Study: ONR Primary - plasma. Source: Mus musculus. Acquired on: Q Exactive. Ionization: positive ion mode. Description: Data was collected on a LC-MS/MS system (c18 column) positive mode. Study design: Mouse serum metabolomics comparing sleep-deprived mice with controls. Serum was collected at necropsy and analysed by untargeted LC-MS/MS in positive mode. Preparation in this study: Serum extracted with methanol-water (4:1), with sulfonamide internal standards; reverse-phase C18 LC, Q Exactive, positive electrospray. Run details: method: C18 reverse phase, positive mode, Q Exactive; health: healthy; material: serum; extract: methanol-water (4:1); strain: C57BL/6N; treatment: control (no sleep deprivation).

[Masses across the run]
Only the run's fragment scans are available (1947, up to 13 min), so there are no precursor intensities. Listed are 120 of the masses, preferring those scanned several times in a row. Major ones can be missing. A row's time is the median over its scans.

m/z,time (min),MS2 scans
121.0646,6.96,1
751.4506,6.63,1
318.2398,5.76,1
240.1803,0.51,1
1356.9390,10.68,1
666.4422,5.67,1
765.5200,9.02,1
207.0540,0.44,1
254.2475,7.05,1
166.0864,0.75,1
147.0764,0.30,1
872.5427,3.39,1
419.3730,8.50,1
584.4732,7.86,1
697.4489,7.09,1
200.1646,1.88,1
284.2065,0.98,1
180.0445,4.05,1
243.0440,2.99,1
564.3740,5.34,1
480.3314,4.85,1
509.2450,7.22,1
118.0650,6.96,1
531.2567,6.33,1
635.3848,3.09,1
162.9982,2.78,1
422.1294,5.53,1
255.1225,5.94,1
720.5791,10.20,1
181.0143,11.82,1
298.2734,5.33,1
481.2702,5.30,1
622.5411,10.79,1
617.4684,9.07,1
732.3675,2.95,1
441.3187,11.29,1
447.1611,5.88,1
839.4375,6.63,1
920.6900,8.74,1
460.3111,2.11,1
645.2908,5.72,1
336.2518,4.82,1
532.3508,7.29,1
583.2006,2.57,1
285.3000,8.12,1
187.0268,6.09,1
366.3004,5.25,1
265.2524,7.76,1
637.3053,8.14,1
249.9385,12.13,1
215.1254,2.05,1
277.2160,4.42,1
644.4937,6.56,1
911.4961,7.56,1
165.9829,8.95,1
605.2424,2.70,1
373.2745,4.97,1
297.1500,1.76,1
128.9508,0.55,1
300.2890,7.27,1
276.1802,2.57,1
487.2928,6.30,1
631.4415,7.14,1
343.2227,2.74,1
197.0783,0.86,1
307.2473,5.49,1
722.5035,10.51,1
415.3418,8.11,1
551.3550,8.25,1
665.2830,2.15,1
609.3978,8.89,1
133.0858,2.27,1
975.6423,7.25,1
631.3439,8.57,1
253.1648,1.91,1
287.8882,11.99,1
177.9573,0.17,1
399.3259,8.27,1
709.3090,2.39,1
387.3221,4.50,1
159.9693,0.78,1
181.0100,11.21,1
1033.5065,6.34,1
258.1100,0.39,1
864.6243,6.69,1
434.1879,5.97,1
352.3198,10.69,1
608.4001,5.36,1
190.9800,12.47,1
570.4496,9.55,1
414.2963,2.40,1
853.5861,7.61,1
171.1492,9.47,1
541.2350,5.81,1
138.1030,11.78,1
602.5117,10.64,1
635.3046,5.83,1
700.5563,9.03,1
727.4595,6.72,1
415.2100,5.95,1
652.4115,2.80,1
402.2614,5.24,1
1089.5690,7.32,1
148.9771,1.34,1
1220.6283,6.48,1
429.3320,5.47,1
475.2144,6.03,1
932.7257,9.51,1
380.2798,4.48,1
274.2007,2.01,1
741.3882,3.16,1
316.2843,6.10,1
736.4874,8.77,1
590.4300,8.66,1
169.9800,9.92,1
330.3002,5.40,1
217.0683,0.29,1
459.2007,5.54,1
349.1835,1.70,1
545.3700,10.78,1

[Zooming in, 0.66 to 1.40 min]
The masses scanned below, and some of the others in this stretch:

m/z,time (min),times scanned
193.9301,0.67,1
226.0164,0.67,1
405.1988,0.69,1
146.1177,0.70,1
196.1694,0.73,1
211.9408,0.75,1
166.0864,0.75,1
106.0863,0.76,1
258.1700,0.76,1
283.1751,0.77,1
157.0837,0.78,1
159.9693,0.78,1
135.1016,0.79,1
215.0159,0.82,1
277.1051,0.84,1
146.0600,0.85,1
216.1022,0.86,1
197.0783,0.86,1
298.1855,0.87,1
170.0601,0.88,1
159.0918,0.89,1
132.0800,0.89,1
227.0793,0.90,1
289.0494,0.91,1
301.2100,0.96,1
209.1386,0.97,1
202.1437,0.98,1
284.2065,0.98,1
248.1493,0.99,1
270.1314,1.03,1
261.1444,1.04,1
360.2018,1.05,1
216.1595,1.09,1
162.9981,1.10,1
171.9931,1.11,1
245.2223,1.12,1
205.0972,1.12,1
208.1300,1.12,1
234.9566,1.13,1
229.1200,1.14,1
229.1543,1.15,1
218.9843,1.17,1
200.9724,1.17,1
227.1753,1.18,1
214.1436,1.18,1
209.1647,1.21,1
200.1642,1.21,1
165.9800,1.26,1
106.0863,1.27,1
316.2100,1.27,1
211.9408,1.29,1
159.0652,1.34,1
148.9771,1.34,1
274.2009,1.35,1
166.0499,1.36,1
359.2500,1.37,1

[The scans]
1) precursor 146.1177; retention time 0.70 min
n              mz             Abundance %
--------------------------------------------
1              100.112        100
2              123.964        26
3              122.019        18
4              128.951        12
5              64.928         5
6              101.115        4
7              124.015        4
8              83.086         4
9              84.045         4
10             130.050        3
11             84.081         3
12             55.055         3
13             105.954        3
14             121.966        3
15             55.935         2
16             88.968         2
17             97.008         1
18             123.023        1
Ion formula C7H16NO2+; adduct and structure open.
Peak assignments: 100.112 C6H14N+ (CH2O2 lost)

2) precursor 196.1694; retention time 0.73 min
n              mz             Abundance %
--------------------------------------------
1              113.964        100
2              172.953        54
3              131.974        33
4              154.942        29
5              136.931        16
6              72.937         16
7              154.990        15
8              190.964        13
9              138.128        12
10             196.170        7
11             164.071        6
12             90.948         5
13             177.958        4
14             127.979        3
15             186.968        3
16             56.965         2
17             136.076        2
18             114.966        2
C12H22NO+; most likely C12H21NO as [M+H]+. No structure assigned. Some main peaks are unassigned, so the spectrum may be mixed.

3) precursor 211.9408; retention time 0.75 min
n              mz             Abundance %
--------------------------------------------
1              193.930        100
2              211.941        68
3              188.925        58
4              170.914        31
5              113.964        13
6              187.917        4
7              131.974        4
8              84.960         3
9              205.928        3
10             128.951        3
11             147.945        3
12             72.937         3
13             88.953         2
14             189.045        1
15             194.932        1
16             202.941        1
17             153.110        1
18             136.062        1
Reads as inorganic or metal-containing ion.

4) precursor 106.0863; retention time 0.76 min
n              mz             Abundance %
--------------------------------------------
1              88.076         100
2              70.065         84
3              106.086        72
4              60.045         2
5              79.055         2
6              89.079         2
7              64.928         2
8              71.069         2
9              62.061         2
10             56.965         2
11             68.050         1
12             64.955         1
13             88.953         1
Neutral formula C4H11NO2 ([M+H]+); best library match Diethanolamine, SMILES OCCNCCO.
Peak assignments: 106.086 precursor; 88.076 C4H10NO+ (H2O lost); 70.065 C4H8N+ (2 H2O lost); 62.061 C2H8NO+ (C2H4O lost); 60.045 C2H6NO+ (C2H6O lost)

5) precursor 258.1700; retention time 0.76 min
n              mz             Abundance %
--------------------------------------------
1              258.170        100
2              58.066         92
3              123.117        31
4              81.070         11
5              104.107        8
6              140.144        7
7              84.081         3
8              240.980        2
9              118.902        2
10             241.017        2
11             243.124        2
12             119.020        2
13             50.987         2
C13H24NO4+; most likely C13H23NO4 as [M+H]+. No structure assigned.
Candidates for C13H23NO4 [M+H]+, with the chance of each: 0.39 4-oxo-4-(2,2,6,6-tetramethylpiperidin-4-yl)oxybutanoic acid, CC1(C)CC(OC(=O)CCC(=O)O)CC(C)(C)N1; 0.07 COC(=O)CC(=O)OC1CC(C)(C)NC(C)(C)C1; 0.54 not listed
Peak assignments: 258.170 precursor; 140.144 C9H18N+; 123.117 C9H15+; 104.107 C5H14NO+; 81.070 C6H9+; 58.066 C3H8N+

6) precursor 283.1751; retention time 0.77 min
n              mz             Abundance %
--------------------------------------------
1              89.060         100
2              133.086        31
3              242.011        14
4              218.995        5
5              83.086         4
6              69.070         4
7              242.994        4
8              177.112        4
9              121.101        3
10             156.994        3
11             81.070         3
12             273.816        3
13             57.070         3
[M+H]+ of C12H26O7: Hexaethylene glycol, OCCOCCOCCOCCOCCOCCO. Likely class: Organooxygen compounds.
Candidates for C12H26O7 [M+H]+, with the chance of each: 0.91 Hexaethylene glycol, OCCOCCOCCOCCOCCOCCO; 0.09 not listed
Peak assignments: 89.060 C4H9O2+; 83.086 C6H11+; 69.070 C5H9+

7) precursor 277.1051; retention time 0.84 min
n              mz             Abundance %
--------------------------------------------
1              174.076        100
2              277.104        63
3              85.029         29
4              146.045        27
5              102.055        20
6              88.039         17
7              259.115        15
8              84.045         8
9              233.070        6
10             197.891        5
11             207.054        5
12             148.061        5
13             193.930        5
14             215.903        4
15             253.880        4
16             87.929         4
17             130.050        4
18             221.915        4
Low-mass fragments fit 174.076 C7H12NO4+, 146.045 C5H8NO4+, 102.055 C4H8NO2+, 88.039 C3H6NO2+, 85.029 C4H5O2+, 84.045 C4H6NO+. No formula scored well. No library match.

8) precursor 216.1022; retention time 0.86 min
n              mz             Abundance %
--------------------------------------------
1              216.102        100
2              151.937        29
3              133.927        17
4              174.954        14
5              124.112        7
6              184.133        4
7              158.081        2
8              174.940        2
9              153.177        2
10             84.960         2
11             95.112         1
No formula scored well. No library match.

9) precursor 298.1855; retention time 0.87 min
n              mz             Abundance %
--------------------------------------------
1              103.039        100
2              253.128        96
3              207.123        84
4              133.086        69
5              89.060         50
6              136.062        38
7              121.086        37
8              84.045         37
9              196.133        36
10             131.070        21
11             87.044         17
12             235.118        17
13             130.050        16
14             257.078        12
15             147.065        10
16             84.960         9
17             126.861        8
Ion formula C12H28NO7+; adduct and structure open.
Peak assignments: 253.128 C10H21O7+ (C2H7N lost); 235.118 C10H19O6+; 207.123 C9H19O5+ (C3H9NO2 lost); 196.133 C11H18NO2+; 147.065 C6H11O4+; 131.070 C6H11O3+; 121.086 C5H13O3+; 103.039 C4H7O3+; 89.060 C4H9O2+; 87.044 C4H7O2+

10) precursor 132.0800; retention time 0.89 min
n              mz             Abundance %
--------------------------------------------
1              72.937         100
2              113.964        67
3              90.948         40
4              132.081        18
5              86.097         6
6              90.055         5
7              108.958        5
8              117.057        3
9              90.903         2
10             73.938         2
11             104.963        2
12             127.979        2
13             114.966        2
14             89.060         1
Ion formula probably C9H10N+. Some main peaks are unassigned, so the spectrum may be mixed.

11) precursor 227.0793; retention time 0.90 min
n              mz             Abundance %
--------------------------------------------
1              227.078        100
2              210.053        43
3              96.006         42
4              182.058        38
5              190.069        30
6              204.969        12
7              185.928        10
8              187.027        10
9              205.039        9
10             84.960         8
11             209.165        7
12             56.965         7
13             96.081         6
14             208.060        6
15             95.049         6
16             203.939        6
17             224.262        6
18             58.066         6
C11H12N2NaO2+; most likely C11H12N2O2 as [M+Na]+. No structure assigned.
Candidates for C11H12N2O2 [M+Na]+, with the chance of each: 0.39 Tryptophan, NC(Cc1c[nH]c2ccccc12)C(=O)O; 0.61 not listed
Peak assignments: 227.078 precursor; 210.053 C11H9NNaO2+ (NH3 lost); 182.058 C10H9NNaO+ (CH3NO lost); 96.081 C6H10N+; 96.006 C2H3NNaO2+; 95.049 C6H7O+; 58.066 C3H8N+

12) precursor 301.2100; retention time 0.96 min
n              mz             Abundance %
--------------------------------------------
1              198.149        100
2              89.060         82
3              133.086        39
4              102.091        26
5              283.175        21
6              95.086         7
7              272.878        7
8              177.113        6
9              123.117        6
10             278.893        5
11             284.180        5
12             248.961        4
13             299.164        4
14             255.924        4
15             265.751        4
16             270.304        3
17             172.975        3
Low-mass fragments fit 102.091 C5H12NO+, 95.086 C7H11+, 89.060 C4H9O2+. Often a marker: 89.060 (polyethylene glycol unit); isomers are possible. No formula scored well. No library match.

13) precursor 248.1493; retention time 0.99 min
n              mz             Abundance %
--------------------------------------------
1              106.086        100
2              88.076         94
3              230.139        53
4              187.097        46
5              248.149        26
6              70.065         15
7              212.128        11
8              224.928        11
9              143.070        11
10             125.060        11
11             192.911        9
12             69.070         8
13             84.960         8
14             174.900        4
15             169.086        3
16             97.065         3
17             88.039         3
C11H22NO5+; most likely C11H21NO5 as [M+H]+. No structure assigned.
Peak assignments: 248.149 precursor; 230.139 C11H20NO4+ (H2O lost); 212.128 C11H18NO3+ (2 H2O lost); 187.097 C9H15O4+ (C2H7NO lost); 143.070 C7H11O3+; 125.060 C7H9O2+; 106.086 C4H12NO2+; 88.076 C4H10NO+; 70.065 C4H8N+; 69.070 C5H9+

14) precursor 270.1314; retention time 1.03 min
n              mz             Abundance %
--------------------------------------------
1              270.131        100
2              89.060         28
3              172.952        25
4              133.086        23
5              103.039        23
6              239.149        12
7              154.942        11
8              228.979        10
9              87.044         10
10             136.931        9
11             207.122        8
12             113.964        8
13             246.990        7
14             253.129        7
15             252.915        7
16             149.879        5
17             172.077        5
Appears at about the same time as scan 13, and the two masses fit one molecule, C11H21NO5, as [M+H]+ there and [M+Na]+ here. So this ion is probably C11H21NNaO5+.

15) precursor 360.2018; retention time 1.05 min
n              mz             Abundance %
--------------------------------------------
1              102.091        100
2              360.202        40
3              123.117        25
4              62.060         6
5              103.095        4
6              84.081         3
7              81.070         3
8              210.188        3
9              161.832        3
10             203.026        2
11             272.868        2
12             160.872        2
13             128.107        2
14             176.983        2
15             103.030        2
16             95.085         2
C17H30NO7+; most likely C17H29NO7 as [M+H]+. No structure assigned.
Candidates for C17H29NO7 [M+H]+, with the chance of each: 0.13 CC1(C)CC(OC(=O)CC(CC(=O)O)C(=O)O)CC(C)(C)N1CCO (in silico); 0.87 not listed
Peak assignments: 360.202 precursor; 123.117 C9H15+; 102.091 C5H12NO+; 62.060 C2H8NO+

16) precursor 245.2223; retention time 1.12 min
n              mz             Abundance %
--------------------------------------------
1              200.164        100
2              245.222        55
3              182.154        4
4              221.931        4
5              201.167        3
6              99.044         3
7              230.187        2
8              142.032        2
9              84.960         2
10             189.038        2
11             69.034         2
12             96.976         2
Ion formula probably C13H29N2O2+.
Peak assignments: 245.222 precursor; 200.164 C11H22NO2+ (C2H7N lost); 182.154 C11H20NO+

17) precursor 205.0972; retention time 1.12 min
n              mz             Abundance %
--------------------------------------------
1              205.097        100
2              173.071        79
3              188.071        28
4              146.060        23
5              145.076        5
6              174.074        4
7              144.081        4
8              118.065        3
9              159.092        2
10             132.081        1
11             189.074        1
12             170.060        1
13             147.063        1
C11H13N2O2+; most likely C11H12N2O2 as [M+H]+. No structure assigned.
Peak assignments: 205.097 precursor; 188.071 C11H10NO2+ (NH3 lost); 173.071 C10H9N2O+ (CH4O lost); 146.060 C9H8NO+ (C2H5NO lost); 145.076 C9H9N2+ (C2H4O2 lost); 144.081 C10H10N+ (CH3NO2 lost)

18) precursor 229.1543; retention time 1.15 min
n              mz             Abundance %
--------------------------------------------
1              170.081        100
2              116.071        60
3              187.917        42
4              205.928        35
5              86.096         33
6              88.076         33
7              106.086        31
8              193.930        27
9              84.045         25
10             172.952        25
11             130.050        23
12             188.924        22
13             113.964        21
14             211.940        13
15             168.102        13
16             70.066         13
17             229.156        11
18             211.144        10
C11H21N2O3+; most likely C11H20N2O3 as [M+H]+. No structure assigned. Likely class: Carboxylic acids and derivatives.
Peak assignments: 229.156 precursor; 211.144 C11H19N2O2+ (H2O lost); 170.081 C8H12NO3+ (C3H9N lost); 168.102 C9H14NO2+ (C2H7NO lost); 130.050 C5H8NO3+ (C6H13N lost); 116.071 C5H10NO2+; 106.086 C4H12NO2+; 88.076 C4H10NO+; 86.096 C5H12N+; 84.045 C4H6NO+; 70.066 C4H8N+

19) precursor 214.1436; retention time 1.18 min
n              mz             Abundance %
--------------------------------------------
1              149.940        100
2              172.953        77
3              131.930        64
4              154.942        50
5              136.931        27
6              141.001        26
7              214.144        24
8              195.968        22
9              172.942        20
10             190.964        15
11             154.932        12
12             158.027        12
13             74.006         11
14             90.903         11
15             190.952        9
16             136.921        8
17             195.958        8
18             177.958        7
Ion formula probably C11H20NO3+. Some main peaks are unassigned, so the spectrum may be mixed.

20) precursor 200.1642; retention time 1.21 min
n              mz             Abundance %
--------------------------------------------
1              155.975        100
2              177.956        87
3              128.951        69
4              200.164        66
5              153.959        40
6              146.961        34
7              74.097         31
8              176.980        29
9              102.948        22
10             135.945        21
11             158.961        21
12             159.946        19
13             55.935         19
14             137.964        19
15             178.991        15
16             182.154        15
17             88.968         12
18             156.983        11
Ion formula probably C11H22NO2+. This spectrum alone may not be enough to confirm it. Some main peaks are unassigned, so the spectrum may be mixed.

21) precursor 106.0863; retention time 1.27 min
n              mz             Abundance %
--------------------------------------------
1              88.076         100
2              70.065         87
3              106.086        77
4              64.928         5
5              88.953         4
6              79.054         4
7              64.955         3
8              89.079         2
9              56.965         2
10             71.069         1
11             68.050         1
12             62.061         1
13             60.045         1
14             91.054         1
C4H11NO2, seen as [M+H]+. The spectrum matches Diethanolamine, OCCNCCO (MSI level 2). Isomers are not excluded.
Peak assignments: 106.086 precursor; 88.076 C4H10NO+ (H2O lost); 70.065 C4H8N+ (2 H2O lost); 62.061 C2H8NO+ (C2H4O lost); 60.045 C2H6NO+ (C2H6O lost)

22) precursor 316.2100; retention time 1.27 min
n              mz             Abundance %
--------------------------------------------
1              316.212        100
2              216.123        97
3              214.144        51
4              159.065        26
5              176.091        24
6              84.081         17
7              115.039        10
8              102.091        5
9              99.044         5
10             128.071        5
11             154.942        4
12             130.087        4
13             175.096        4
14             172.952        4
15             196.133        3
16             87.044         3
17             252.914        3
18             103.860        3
Tentatively COC(=O)CCC(=O)OCCN1C(C)(C)CC(O)CC1(C)C (C16H29NO5, [M+H]+).
Candidates for C16H29NO5 [M+H]+, with the chance of each: 0.61 COC(=O)CCC(=O)OCCN1C(C)(C)CC(O)CC1(C)C; 0.06 C=C(CC(=O)OC)OOCCN1C(C)(C)CC(O)CC1(C)C; 0.03 COC(=O)CCC(=O)OCCN1C(C)(C)CCC(O)C1(C)C; 0.30 not listed
Peak assignments: 316.212 precursor; 216.123 C10H18NO4+; 214.144 C11H20NO3+; 176.091 C7H14NO4+; 159.065 C7H11O4+; 130.087 C6H12NO2+; 128.071 C6H10NO2+; 115.039 C5H7O3+; 102.091 C5H12NO+; 99.044 C5H7O2+; 84.081 C5H10N+

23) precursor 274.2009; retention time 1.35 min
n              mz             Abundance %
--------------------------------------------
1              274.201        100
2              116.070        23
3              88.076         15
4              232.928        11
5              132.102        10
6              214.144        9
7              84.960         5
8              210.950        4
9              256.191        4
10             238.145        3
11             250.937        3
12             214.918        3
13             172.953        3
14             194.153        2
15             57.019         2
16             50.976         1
Ion formula probably C14H28NO4+.
Peak assignments: 274.201 precursor; 256.191 C14H26NO3+ (H2O lost); 214.144 C11H20NO3+ (C3H8O lost); 194.153 C12H20NO+; 132.102 C6H14NO2+; 116.070 C5H10NO2+; 88.076 C4H10NO+

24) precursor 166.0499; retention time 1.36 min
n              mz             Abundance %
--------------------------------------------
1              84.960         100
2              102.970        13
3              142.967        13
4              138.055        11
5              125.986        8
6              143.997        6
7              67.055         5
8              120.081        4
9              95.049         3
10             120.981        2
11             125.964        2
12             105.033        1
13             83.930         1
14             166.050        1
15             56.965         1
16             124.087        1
Reads as calcium adduct ion (CaC2H12N3O3+).

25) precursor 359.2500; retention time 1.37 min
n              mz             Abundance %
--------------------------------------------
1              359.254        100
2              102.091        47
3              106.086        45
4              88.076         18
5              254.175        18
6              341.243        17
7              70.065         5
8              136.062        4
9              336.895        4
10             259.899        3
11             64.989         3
Low-mass fragments fit 136.062 C5H6N5+, 106.086 C4H12NO2+, 102.091 C5H12NO+, 88.076 C4H10NO+, 70.065 C4H8N+. No formula scored well. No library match.

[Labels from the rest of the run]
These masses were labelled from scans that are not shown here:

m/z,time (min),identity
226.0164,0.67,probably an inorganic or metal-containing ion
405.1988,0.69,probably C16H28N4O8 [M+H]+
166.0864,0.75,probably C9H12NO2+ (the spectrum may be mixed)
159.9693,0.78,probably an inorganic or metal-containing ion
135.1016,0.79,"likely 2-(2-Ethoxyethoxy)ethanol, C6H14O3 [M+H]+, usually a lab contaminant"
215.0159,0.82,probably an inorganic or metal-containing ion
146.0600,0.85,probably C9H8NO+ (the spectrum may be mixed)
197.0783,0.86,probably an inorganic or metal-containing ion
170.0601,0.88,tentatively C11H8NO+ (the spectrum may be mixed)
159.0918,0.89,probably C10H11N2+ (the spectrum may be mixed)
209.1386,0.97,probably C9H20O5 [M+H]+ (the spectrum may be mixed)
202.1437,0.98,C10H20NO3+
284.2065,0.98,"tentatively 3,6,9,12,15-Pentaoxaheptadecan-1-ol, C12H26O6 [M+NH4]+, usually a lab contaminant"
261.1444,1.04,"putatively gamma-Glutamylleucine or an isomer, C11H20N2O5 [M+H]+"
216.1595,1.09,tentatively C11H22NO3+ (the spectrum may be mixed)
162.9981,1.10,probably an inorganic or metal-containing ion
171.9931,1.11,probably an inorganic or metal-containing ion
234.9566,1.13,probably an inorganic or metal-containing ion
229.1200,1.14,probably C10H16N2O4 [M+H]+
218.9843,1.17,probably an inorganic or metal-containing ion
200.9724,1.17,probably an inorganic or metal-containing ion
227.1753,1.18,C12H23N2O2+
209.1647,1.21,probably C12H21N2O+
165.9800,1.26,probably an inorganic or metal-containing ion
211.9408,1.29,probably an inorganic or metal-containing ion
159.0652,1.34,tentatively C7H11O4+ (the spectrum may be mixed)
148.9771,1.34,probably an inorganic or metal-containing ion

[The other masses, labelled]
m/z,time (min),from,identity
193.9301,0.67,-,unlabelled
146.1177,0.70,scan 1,C7H16NO2+
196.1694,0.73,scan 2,probably C12H21NO [M+H]+ (the spectrum may be mixed)
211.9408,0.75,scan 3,probably an inorganic or metal-containing ion
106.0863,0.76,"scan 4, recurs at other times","putatively Diethanolamine, C4H11NO2 [M+H]+, usually a lab contaminant (perhaps background, or a peak's tail)"
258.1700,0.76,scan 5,probably C13H23NO4 [M+H]+
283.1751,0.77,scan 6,"Hexaethylene glycol, C12H26O7 [M+H]+, usually a lab contaminant"
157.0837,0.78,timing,"probably [M+Na]+ of the molecule that gives 135.1016 (likely 2-(2-Ethoxyethoxy)ethanol), usually a lab contaminant"
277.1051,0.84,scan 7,unlabelled
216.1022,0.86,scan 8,unlabelled
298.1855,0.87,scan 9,C12H28NO7+
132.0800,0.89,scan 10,tentatively C9H10N+ (the spectrum may be mixed)
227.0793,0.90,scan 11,probably C11H12N2O2 [M+Na]+
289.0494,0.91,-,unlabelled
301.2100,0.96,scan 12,unlabelled
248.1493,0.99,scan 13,probably C11H21NO5 [M+H]+
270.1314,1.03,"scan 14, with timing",probably [M+Na]+ of the molecule that gives 248.1493 (C11H21NO5)
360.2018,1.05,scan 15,probably C17H29NO7 [M+H]+
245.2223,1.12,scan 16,tentatively C13H29N2O2+
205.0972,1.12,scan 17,probably C11H12N2O2 [M+H]+
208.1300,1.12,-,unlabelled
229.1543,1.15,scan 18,probably C11H20N2O3 [M+H]+
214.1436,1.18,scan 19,tentatively C11H20NO3+ (the spectrum may be mixed)
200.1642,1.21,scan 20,tentatively C11H22NO2+ (the spectrum may be mixed)
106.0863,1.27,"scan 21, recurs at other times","putatively Diethanolamine, C4H11NO2 [M+H]+, usually a lab contaminant (perhaps background, or a peak's tail)"
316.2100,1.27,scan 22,"tentatively COC(=O)CCC(=O)OCCN1C(C)(C)CC(O)CC1(C)C, C16H29NO5 [M+H]+, usually a lab contaminant"
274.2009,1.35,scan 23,tentatively C14H28NO4+
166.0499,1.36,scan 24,probably a calcium adduct ion
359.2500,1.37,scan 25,unlabelled

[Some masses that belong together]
- At 0.79 min, 2 masses probably come from one molecule, likely 2-(2-Ethoxyethoxy)ethanol (C6H14O3), usually a lab contaminant: 135.1016 [M+H]+ and 157.0837 [M+Na]+.
- At 0.99 min, 2 masses probably come from one molecule, C11H21NO5: 248.1493 [M+H]+ and 270.1314 [M+Na]+.